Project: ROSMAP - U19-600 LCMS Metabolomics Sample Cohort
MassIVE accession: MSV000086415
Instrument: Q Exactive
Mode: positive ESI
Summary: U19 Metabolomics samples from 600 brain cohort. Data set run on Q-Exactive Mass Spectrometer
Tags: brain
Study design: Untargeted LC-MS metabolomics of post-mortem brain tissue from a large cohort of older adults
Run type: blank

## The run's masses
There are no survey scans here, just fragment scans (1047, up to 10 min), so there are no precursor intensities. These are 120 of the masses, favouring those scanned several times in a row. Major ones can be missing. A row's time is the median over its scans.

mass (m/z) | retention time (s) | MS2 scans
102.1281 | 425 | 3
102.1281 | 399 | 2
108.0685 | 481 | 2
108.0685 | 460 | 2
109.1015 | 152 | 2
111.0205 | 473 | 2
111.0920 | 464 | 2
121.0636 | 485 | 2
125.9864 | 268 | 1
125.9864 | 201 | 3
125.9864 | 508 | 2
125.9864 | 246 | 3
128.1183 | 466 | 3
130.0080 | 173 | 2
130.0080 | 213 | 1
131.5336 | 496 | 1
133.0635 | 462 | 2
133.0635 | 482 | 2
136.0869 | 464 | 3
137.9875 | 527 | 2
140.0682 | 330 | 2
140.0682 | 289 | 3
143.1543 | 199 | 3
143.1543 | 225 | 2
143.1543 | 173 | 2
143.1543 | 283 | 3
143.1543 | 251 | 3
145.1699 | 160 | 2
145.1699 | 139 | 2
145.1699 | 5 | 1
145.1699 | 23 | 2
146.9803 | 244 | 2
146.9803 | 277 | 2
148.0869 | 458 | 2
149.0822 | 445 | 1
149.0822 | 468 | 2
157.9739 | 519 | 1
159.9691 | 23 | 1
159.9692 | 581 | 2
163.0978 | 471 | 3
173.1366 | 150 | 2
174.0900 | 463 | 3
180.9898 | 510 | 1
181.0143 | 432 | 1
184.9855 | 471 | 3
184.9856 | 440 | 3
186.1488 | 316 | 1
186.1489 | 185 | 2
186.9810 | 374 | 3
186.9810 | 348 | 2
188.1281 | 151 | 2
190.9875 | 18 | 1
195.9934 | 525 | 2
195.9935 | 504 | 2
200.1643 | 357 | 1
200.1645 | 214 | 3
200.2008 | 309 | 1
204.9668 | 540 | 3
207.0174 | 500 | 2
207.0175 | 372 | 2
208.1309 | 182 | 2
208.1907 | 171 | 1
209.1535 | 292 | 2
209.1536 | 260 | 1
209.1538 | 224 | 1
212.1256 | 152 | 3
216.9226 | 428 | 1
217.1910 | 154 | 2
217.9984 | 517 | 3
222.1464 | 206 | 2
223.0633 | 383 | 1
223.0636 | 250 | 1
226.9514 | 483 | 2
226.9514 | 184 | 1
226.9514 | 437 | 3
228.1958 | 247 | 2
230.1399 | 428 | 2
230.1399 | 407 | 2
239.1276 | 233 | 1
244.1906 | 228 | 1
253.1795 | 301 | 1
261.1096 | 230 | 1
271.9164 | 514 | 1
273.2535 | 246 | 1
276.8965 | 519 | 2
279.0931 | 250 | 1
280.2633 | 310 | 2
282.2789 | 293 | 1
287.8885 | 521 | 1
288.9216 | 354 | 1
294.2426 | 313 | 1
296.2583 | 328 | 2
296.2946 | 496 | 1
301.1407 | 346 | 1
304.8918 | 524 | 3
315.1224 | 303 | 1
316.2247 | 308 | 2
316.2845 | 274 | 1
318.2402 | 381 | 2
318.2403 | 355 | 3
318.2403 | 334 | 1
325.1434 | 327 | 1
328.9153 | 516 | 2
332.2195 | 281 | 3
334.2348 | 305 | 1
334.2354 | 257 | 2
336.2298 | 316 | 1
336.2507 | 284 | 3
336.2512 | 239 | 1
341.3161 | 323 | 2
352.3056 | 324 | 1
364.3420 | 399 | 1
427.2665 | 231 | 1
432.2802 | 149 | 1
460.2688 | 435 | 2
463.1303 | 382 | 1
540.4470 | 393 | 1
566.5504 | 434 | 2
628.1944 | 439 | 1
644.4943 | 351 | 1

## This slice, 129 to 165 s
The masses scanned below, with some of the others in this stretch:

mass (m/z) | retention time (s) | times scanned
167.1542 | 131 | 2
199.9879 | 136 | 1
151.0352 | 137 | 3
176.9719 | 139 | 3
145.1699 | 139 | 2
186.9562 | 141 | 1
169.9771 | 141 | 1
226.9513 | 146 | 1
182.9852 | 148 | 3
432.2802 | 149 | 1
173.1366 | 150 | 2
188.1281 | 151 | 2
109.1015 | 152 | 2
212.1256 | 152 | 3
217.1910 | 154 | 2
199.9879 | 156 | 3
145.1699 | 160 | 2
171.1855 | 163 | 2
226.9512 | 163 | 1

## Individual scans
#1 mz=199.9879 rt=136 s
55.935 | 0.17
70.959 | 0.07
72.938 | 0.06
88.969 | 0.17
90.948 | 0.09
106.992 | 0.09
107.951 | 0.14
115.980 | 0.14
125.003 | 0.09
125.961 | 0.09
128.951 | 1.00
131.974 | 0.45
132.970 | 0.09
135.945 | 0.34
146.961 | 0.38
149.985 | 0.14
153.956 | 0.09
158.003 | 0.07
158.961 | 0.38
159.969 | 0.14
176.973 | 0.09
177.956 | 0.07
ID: Likely inorganic or metal-containing ion.

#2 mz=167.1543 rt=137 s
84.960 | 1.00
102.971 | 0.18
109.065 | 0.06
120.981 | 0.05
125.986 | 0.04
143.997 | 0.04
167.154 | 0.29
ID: Best ion formula, uncertain: C10H19N2+. This ion alone may not settle the call. Some main peaks are unassigned, so the spectrum may be mixed.

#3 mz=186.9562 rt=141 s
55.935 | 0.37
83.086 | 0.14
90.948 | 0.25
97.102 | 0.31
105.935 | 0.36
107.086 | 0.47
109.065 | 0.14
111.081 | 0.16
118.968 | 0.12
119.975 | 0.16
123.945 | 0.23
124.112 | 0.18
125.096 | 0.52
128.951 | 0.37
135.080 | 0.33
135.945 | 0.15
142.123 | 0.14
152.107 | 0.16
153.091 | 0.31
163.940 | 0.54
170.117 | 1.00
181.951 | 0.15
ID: Likely inorganic or metal-containing ion.

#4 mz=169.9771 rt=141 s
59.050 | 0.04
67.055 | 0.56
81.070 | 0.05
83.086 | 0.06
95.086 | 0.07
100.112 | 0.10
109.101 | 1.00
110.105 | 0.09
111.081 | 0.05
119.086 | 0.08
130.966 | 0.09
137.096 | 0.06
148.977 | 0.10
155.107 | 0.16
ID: Likely inorganic or metal-containing ion. A better scan would help confirm this.

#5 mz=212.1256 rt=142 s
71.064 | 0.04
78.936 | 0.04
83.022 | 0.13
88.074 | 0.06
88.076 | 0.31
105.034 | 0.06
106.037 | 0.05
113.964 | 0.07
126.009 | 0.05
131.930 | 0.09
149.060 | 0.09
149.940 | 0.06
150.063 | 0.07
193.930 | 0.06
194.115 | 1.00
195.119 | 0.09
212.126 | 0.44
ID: Losses from the precursor: H2O to 194.115. Candidate ion formulas, none certain: C9H19NNaO3+ 0.19. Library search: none.

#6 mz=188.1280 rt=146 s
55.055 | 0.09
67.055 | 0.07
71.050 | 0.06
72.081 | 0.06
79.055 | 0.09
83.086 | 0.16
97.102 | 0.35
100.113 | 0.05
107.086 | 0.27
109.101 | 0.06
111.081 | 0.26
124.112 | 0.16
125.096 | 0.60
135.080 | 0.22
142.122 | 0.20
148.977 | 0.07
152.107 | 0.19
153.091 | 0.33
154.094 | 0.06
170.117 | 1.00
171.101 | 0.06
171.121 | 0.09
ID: Tentatively 9-amino-9-oxononanoic acid, NC(=O)CCCCCCCC(=O)O (C9H17NO3, [M+H]+). Class: Fatty Acyls.
Fragment ions:
  171.101 C9H15O3+ (NH3 lost)
  170.117 C9H16NO2+ (H2O lost)
  153.091 C9H13O2+ (H2O + NH3 lost)
  152.107 C9H14NO+ (2 H2O lost)
  142.122 C8H16NO+ (CH2O2 lost)
  135.080 C9H11O+ (2 H2O + NH3 lost)
  125.096 C8H13O+ (CH5NO2 lost)
  124.112 C8H14N+ (CH2O2 + H2O lost)
  111.081 C7H11O+ (C2H7NO2 lost)
  109.101 C8H13+ (CH5NO3 lost)
  107.086 C8H11+
  100.113 C6H14N+ (C3H4O3 lost)
  97.102 C7H13+ (C2H5NO3 lost)
  83.086 C6H11+
  79.055 C6H7+
  72.081 C4H10N+
  71.050 C4H7O+
  67.055 C5H7+
  55.055 C4H7+
Ranked candidates for C9H17NO3 [M+H]+:
  9-amino-9-oxononanoic acid, NC(=O)CCCCCCCC(=O)O: 0.51
  8-amino-7-oxononanoic acid, CC(N)C(=O)CCCCCC(=O)O: 0.07
  8-amino-2-methyl-8-oxooctanoic acid, CC(CCCCCC(N)=O)C(=O)O: 0.05
  something else: 0.37

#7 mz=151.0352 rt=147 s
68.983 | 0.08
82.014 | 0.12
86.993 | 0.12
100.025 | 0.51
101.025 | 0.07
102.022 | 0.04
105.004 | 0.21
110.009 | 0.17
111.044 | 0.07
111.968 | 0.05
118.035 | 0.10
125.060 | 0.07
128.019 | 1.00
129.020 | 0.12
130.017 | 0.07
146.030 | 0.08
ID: Reads as magnesium adduct ion (MgC5H7N2O2+).

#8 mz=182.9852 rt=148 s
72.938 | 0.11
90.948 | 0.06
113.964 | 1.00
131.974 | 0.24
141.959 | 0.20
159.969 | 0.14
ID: Likely inorganic or metal-containing ion.

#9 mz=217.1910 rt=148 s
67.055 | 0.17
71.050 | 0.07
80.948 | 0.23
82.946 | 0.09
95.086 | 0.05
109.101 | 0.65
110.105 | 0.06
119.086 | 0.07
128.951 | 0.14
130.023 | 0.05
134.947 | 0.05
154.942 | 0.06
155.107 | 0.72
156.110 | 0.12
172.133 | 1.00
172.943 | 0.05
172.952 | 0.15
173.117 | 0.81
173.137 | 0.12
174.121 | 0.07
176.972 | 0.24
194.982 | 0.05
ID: Best ion formula, uncertain: C11H25N2O2+. This ion alone may not settle the call. Some main peaks are unassigned, so the spectrum may be mixed.

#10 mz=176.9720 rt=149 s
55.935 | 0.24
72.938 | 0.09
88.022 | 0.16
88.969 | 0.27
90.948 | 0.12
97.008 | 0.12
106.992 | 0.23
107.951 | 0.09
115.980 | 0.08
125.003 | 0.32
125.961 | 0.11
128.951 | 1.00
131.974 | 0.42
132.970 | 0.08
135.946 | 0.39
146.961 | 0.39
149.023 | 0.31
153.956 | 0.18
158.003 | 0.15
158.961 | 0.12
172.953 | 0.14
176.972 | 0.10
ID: Likely inorganic or metal-containing ion.

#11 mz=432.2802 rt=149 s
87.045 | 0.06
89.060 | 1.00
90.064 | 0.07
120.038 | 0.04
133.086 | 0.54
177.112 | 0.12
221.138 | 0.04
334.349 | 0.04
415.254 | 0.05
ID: [M+NH4]+ of C18H38O10, probably Nonaethylene glycol, OCCOCCOCCOCCOCCOCCOCCOCCOCCO. Class: Organooxygen compounds.
Fragment ions:
  415.254 C18H39O10+ (NH3 lost)
  177.112 C8H17O4+
  133.086 C6H13O3+
  89.060 C4H9O2+
  87.045 C4H7O2+
Ranked candidates for C18H38O10 [M+NH4]+:
  Nonaethylene glycol, OCCOCCOCCOCCOCCOCCOCCOCCOCCO: 0.86
  something else: 0.14

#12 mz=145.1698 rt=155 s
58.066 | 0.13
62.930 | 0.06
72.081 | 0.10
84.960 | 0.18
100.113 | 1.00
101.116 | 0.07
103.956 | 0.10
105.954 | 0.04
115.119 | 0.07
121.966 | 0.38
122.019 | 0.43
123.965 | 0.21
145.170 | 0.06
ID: C8H21N2+; most likely C8H20N2 as [M+H]+. No structure assigned.

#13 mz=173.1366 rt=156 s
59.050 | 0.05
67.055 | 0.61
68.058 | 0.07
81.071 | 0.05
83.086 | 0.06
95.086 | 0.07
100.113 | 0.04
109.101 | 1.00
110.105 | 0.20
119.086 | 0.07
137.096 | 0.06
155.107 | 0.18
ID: C9H18NO2+; most likely C9H14O2 as [M+NH4]+. No structure assigned. What was isolated is the M+1 isotope of that ion.

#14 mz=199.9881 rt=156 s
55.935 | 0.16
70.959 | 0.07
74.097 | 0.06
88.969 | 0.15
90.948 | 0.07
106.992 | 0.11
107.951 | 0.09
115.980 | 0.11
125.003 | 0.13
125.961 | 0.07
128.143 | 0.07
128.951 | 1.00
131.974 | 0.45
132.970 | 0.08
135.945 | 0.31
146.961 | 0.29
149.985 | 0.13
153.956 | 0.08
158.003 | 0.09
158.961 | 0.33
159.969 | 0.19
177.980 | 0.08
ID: Likely inorganic or metal-containing ion.

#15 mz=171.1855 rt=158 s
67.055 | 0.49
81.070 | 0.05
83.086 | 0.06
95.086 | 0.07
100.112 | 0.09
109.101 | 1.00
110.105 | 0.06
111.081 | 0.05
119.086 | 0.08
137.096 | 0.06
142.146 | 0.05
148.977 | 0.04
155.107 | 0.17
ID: Best ion formula, uncertain: C10H23N2+. Some main peaks are unassigned, so the spectrum may be mixed.

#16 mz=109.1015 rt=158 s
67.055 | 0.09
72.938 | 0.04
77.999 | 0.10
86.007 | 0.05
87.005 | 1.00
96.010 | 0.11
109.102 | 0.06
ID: The ion is C8H13+. A better scan would help confirm this. Some main peaks are unassigned, so the spectrum may be mixed.

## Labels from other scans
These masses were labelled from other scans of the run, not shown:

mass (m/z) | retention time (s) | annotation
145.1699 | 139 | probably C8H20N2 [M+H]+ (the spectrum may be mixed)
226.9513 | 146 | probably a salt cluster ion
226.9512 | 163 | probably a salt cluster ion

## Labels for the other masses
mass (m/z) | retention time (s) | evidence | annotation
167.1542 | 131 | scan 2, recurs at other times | tentatively C10H19N2+ (the spectrum may be mixed) (perhaps background, or a peak's tail)
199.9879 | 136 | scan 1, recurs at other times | probably an inorganic or metal-containing ion (perhaps background, or a peak's tail)
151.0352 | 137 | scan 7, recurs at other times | probably a magnesium adduct ion (perhaps background, or a peak's tail)
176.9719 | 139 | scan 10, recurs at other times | probably an inorganic or metal-containing ion (perhaps background, or a peak's tail)
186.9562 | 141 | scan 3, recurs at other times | probably an inorganic or metal-containing ion (perhaps background, or a peak's tail)
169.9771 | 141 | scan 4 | probably an inorganic or metal-containing ion
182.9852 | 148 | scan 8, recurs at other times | probably an inorganic or metal-containing ion (perhaps background, or a peak's tail)
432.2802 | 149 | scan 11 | likely Nonaethylene glycol, C18H38O10 [M+NH4]+, usually a lab contaminant
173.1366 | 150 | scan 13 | perhaps an isotope peak of C9H18NO2+
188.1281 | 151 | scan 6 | tentatively 9-amino-9-oxononanoic acid, C9H17NO3 [M+H]+
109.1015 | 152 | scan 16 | probably C8H13+ (the spectrum may be mixed)
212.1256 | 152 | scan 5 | unknown
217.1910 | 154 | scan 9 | tentatively C11H25N2O2+ (the spectrum may be mixed)
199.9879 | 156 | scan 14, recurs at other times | probably an inorganic or metal-containing ion (perhaps background, or a peak's tail)
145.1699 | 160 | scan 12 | probably C8H20N2 [M+H]+
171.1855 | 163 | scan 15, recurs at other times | tentatively C10H23N2+ (the spectrum may be mixed) (perhaps background, or a peak's tail)